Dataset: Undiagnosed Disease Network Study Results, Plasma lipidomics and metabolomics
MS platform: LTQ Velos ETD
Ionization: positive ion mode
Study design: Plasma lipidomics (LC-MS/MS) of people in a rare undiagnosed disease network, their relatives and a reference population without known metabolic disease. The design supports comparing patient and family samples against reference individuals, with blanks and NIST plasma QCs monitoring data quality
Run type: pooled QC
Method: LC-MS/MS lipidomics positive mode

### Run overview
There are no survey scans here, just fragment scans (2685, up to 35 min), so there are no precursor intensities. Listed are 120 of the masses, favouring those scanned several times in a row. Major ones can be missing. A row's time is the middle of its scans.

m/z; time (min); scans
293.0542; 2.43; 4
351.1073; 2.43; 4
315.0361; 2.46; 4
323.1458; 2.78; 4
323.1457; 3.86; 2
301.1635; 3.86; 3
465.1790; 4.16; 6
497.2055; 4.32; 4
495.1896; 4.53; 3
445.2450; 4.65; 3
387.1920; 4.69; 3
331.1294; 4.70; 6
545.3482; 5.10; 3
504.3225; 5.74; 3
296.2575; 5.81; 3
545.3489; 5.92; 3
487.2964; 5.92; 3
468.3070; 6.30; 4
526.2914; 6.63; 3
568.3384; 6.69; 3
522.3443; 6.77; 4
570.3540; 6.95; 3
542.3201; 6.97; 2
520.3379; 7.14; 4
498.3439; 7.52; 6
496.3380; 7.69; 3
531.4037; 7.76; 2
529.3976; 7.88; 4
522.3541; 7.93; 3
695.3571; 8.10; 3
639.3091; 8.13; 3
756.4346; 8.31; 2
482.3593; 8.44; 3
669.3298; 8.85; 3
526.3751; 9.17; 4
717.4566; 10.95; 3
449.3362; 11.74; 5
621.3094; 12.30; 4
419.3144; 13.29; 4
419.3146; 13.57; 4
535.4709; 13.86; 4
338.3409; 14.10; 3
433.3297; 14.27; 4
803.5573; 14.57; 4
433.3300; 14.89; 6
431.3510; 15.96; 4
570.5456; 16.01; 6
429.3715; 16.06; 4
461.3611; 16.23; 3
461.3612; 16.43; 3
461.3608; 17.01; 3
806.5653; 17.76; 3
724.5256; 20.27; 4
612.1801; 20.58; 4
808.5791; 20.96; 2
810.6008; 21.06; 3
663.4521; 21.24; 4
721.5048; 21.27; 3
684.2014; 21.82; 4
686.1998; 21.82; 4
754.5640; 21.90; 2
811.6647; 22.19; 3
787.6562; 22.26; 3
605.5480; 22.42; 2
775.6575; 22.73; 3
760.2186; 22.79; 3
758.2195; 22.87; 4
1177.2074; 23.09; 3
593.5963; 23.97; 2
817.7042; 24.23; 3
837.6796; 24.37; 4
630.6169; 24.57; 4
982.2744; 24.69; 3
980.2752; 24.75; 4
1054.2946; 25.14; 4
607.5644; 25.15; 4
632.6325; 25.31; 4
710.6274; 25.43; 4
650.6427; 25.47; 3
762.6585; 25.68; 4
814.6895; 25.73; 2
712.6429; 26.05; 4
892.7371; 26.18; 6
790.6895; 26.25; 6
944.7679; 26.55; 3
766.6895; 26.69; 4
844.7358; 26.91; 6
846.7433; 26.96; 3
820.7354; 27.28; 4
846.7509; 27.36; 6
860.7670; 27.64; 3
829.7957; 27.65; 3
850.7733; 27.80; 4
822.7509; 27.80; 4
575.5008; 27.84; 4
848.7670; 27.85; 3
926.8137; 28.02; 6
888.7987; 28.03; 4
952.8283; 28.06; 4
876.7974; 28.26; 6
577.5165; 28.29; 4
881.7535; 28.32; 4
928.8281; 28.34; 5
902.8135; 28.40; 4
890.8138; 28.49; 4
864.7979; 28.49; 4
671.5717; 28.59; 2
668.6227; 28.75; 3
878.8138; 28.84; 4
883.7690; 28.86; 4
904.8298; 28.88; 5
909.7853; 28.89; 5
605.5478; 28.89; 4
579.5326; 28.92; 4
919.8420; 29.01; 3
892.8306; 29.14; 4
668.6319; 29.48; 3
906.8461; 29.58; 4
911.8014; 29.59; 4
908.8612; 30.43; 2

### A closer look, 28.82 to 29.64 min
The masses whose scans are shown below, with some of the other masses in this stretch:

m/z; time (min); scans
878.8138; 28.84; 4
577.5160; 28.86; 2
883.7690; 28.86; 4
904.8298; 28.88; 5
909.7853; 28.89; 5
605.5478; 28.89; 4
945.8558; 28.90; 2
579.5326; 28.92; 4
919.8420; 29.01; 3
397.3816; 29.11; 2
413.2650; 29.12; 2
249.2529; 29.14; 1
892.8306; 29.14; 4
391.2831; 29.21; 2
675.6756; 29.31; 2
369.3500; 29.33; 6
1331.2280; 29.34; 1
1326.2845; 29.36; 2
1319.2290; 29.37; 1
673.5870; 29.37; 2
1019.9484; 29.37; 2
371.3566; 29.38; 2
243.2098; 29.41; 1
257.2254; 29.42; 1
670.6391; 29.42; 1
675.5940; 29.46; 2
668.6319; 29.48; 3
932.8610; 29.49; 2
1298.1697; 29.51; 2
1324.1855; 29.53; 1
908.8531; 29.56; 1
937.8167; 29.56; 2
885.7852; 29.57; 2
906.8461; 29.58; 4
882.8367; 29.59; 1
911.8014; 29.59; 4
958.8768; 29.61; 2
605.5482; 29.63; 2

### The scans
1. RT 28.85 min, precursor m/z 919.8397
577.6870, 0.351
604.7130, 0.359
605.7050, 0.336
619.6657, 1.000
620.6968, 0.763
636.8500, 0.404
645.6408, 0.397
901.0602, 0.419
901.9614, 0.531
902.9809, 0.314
Ion formula probably C57H111N2O6+. This ion alone may not settle the call.

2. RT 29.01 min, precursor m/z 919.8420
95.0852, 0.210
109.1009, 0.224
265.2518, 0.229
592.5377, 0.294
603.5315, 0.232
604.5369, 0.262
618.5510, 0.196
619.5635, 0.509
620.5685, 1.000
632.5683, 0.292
Composition C57H111N2O6+; not identified further. This ion alone may not settle the call.
Peak assignments: 619.5635 C40H75O4+ | 265.2518 C18H33O+ | 109.1009 C8H13+ | 95.0852 C7H11+

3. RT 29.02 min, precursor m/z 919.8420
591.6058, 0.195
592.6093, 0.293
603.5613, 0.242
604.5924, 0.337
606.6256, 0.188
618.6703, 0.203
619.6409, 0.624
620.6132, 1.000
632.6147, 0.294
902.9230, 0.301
Ion formula probably C57H111N2O6+. This ion alone may not settle the call.

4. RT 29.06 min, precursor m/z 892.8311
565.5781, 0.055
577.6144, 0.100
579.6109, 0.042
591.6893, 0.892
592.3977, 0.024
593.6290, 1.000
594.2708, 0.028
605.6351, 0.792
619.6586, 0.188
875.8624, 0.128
Ion formula probably C56H110NO6+. This scan alone may not settle the call.

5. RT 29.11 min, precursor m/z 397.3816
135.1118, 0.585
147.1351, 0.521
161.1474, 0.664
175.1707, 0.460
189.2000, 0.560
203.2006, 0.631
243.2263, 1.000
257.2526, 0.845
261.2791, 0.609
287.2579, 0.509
Small ions: 135.1118 C5H15N2O2+.

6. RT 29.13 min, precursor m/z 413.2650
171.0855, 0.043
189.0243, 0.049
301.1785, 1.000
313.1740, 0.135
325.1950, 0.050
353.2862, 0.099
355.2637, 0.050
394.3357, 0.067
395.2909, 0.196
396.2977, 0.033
Ion formula probably C24H38NaO4+. This scan alone may not settle the call.
Peak assignments: 355.2637 C24H35O2+ | 301.1785 C19H25O3+
Candidates for C24H38O4 [M+Na]+, with the chance of each: Diisooctyl phthalate, CC(C)CCCCCOC(=O)c1ccccc1C(=O)OCCCCCC(C)C 0.08 | Dioctyl Phthalate, CCCCCCCCOC(=O)c1ccccc1C(=O)OCCCCCCCC 0.06 | not listed 0.86

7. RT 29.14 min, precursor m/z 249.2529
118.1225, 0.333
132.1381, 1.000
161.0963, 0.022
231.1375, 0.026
Small ions: 132.1381 C7H18NO+, 118.1225 C6H16NO+.

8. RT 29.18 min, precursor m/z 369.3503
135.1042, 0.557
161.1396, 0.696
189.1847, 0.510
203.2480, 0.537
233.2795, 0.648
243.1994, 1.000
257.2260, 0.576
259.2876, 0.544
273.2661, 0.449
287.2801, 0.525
Composition C27H45+; not identified further. This scan alone may not settle the call. Some main peaks are unassigned, so the spectrum may be mixed.

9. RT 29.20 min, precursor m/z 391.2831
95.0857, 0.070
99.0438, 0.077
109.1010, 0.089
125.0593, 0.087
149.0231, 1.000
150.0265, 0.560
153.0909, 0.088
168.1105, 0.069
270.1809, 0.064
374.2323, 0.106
Tentatively Dioctyl Phthalate, CCCCCCCCOC(=O)c1ccccc1C(=O)OCCCCCCCC or a related isomer (C24H38O4, [M+H]+). Likely class: Benzene and substituted derivatives.
Peak assignments: 153.0909 C9H13O2+ | 149.0231 C8H5O3+ | 125.0593 C7H9O2+ | 109.1010 C8H13+ | 99.0438 C5H7O2+ | 95.0857 C7H11+
Candidates for C24H38O4 [M+H]+, with the chance of each: Dioctyl Phthalate, CCCCCCCCOC(=O)c1ccccc1C(=O)OCCCCCCCC 0.08 | Di-n-2-propylpentylphthalate, CCCC(CCC)COC(=O)c1ccccc1C(=O)OCC(CCC)CCC 0.03 | not listed 0.89

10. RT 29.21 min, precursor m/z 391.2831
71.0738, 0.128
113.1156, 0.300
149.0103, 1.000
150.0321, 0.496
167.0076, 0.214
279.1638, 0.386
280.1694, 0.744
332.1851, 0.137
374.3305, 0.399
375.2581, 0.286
Ion formula probably C24H39O4+. Some main peaks are unassigned, so the spectrum may be mixed.

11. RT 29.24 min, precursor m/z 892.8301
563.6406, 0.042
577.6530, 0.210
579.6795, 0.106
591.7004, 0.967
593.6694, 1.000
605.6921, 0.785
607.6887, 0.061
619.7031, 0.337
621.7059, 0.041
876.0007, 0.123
Ion formula probably C56H110NO6+. This scan alone may not settle the call.

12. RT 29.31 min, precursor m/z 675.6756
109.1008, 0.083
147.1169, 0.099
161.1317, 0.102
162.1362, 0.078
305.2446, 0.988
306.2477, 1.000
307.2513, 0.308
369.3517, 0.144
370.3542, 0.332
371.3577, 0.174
Small ions: 161.1317 C12H17+, 147.1169 C11H15+, 109.1008 C8H13+.

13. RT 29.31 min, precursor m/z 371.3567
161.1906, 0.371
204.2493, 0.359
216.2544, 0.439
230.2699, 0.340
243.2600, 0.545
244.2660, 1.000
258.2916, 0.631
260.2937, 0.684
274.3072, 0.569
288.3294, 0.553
Ion formula probably C27H45+. What was isolated is the M+2 isotope of that ion.

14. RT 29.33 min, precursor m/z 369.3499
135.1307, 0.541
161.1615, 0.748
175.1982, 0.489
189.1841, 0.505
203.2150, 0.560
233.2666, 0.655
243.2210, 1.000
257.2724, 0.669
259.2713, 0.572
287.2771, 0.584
Composition C27H45+; not identified further. This scan alone may not settle the call. Some main peaks are unassigned, so the spectrum may be mixed.

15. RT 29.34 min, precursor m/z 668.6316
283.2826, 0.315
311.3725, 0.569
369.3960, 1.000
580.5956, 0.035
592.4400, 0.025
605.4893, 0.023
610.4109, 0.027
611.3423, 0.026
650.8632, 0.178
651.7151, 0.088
Composition C45H82NO2+; not identified further. This scan alone may not settle the call.

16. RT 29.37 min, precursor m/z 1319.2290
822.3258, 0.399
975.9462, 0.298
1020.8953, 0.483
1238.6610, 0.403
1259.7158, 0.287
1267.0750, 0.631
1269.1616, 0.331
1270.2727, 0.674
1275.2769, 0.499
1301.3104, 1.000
Ion formula probably C90H160NO4+. This ion alone may not settle the call.

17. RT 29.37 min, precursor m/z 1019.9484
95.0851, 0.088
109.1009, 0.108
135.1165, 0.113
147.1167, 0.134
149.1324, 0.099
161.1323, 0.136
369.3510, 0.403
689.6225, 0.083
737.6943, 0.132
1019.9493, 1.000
Likely formula C72H122O2 ([M+H]+, ion C72H123O2+). This scan alone may not settle the call.
Peak assignments: 1019.9493 C72H123O2+ precursor | 737.6943 C54H89+ | 689.6225 C48H81O2+ | 369.3510 C27H45+ | 161.1323 C12H17+ | 149.1324 C11H17+ | 147.1167 C11H15+ | 135.1165 C10H15+ | 109.1009 C8H13+ | 95.0851 C7H11+
Candidates for C72H122O2 [M+H]+, with the chance of each: CC(C)CCCC(C)C1CCC2C3CC=C4CC(CCCCCCCCC=CCCCCCCCC(=O)OC5CCC6(C)C(=CCC7C6CCC6(C)C(C(C)CCCC(C)C)CCC76)C5)CCC4(C)C3CCC12C 0.25 | not listed 0.75

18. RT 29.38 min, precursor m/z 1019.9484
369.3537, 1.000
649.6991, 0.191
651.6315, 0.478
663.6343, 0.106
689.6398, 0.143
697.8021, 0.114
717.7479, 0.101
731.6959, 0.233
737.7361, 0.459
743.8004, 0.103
Ion formula probably C72H123O2+. This scan alone may not settle the call. Some main peaks are unassigned, so the spectrum may be mixed.

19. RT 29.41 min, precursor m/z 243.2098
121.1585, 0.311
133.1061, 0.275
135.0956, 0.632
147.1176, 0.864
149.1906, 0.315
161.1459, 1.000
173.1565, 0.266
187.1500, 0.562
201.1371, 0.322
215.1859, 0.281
Composition C18H27+; not identified further. This scan alone may not settle the call. Some main peaks are unassigned, so the spectrum may be mixed.

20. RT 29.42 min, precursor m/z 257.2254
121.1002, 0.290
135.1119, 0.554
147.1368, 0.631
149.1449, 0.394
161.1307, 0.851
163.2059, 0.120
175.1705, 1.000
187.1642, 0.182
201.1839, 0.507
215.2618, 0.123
Composition C19H29+; not identified further. This scan alone may not settle the call. Some main peaks are unassigned, so the spectrum may be mixed.

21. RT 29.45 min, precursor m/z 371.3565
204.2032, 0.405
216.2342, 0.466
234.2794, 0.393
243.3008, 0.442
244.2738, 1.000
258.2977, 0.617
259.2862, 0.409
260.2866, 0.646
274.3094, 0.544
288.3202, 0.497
Ion formula probably C27H45+. What was isolated is the M+2 isotope of that ion.

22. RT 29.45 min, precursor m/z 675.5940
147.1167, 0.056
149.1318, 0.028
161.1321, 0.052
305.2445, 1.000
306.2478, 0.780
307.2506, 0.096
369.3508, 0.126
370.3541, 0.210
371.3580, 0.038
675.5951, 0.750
Small ions: 161.1321 C12H17+, 147.1167 C11H15+.

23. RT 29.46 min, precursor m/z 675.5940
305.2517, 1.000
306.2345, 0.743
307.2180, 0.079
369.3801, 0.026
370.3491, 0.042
Composition C45H78NaO2+; not identified further. What was isolated is the M+2 isotope of that ion.

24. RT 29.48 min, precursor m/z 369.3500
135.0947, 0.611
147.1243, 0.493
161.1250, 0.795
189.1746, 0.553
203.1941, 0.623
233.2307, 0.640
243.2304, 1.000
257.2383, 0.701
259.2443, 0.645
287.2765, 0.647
Ion formula probably C27H45+. This scan alone may not settle the call. Some main peaks are unassigned, so the spectrum may be mixed.

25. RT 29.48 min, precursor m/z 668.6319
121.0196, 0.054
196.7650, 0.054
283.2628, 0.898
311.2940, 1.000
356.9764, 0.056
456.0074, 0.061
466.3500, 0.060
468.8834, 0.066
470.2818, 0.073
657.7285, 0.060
A weak lead: CE 18:1, C45H78O2, [M+NH4]+.
Peak assignments: 311.2940 C20H39O2+ | 283.2628 C18H35O2+

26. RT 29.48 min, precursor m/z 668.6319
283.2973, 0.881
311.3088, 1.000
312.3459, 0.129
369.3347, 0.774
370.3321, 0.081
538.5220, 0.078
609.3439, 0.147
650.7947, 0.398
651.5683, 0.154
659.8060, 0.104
Composition C45H82NO2+; not identified further. This scan alone may not settle the call. Some main peaks are unassigned, so the spectrum may be mixed.

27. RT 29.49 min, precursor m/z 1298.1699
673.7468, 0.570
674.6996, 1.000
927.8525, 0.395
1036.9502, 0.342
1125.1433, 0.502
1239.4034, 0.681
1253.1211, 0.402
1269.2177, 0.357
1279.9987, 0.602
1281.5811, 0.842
Ion formula probably C90H153O4+. This ion alone may not settle the call.

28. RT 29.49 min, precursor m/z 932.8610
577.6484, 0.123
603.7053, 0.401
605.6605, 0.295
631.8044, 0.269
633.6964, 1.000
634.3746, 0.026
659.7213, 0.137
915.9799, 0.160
Ion formula probably C59H114NO6+.

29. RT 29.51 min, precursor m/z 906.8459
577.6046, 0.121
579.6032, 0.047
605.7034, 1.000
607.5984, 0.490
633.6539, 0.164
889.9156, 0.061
Ion formula probably C57H112NO6+.

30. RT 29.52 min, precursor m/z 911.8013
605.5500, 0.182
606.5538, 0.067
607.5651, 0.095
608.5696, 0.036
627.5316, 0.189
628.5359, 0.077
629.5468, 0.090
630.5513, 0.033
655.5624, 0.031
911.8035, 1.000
Likely formula C57H108O6 ([M+Na]+, ion C57H108NaO6+). Likely class: Glycerolipids.
Peak assignments: 911.8035 C57H108NaO6+ precursor | 655.5624 C41H76NaO4+ | 627.5316 C39H72NaO4+ | 607.5651 C39H75O4+ | 605.5500 C39H73O4+

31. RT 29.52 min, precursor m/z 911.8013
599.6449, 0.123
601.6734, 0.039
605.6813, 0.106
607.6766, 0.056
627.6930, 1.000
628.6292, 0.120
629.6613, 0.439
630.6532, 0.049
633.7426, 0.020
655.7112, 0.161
Ion formula probably C57H108NaO6+.

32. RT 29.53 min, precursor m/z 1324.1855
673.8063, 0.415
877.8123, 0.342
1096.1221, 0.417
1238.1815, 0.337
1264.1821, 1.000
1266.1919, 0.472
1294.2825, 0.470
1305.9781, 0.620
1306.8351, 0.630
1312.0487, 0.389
Composition C90H156NaO4+; not identified further. This ion alone may not settle the call.

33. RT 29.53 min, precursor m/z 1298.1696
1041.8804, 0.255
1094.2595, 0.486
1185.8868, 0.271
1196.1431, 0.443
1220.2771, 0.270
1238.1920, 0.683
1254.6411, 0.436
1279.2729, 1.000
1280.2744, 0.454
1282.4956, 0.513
Composition C90H153O4+; not identified further. This ion alone may not settle the call.

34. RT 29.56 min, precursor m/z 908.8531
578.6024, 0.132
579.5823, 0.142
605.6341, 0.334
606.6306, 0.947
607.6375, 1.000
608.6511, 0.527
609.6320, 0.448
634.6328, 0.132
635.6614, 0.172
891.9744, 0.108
Ion formula probably C57H112NO6+. What was isolated is the M+2 isotope of that ion.

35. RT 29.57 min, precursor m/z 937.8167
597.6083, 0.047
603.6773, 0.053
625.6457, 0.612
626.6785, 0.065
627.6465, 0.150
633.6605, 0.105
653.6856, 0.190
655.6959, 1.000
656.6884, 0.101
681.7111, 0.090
Composition C59H110NaO6+; not identified further. This scan alone may not settle the call.

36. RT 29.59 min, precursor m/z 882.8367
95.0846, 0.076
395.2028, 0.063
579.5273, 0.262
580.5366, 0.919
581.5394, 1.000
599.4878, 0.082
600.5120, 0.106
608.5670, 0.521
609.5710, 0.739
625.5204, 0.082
Ion formula probably C55H110NO6+. What was isolated is the M+2 isotope of that ion.

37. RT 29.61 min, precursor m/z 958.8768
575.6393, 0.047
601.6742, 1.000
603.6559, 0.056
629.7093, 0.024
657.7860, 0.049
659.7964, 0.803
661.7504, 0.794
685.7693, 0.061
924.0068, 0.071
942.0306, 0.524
Ion formula probably C61H116NO6+.

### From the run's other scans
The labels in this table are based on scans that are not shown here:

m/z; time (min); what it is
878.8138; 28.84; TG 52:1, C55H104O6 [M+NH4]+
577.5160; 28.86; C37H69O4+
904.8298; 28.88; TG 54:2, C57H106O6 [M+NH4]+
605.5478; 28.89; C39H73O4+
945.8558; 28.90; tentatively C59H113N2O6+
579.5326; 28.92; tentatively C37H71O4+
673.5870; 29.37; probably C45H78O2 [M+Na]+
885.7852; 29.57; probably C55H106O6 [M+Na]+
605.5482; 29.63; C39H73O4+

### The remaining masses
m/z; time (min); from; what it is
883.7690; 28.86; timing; probably [M+Na]+ of the molecule that gives 878.8138 (TG 52:1)
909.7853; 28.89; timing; probably [M+Na]+ of the molecule that gives 904.8298 (TG 54:2)
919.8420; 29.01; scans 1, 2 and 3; tentatively C57H111N2O6+
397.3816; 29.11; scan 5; unlabelled
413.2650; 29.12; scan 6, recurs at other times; tentatively C24H38NaO4+ (perhaps background, or a peak's tail)
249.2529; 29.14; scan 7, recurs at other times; unlabelled (perhaps background, or a peak's tail)
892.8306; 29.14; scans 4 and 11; tentatively C56H110NO6+
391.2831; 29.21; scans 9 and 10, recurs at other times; tentatively Dioctyl Phthalate or an isomer, C24H38O4 [M+H]+, usually a lab contaminant (perhaps background, or a peak's tail)
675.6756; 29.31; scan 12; unlabelled
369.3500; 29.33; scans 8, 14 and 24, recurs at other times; probably C27H45+ (the spectrum may be mixed) (perhaps background, or a peak's tail)
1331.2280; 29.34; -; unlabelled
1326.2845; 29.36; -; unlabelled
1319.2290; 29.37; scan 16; tentatively C90H160NO4+
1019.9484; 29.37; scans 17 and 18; probably C72H122O2 [M+H]+
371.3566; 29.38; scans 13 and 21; perhaps an isotope peak of C27H45+
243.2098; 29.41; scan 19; probably C18H27+ (the spectrum may be mixed)
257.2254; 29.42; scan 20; probably C19H29+ (the spectrum may be mixed)
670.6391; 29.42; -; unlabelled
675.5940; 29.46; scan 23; perhaps an isotope peak of C45H78NaO2+
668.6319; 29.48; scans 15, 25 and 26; tentatively CE 18:1, C45H78O2 [M+NH4]+
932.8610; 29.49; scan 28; tentatively C59H114NO6+
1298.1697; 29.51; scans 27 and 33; tentatively C90H153O4+
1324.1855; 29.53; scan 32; probably C90H156NaO4+
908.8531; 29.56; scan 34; perhaps an isotope peak of C57H112NO6+
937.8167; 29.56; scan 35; probably C59H110NaO6+
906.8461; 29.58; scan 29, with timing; probably [M+NH4]+ of the molecule that gives 911.8014 (C57H108O6)
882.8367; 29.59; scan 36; perhaps an isotope peak of C55H110NO6+
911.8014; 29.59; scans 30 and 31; probably C57H108O6 [M+Na]+
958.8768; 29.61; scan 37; tentatively C61H116NO6+

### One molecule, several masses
- At 28.84 min, 2 masses probably come from one molecule, TG 52:1 (C55H104O6): 878.8138 [M+NH4]+ and 883.7690 [M+Na]+.
- At 28.88 min, 2 masses probably come from one molecule, TG 54:2 (C57H106O6): 904.8298 [M+NH4]+ and 909.7853 [M+Na]+.
- At 29.59 min, 2 masses probably come from one molecule, C57H108O6: 911.8014 [M+Na]+ and 906.8461 [M+NH4]+.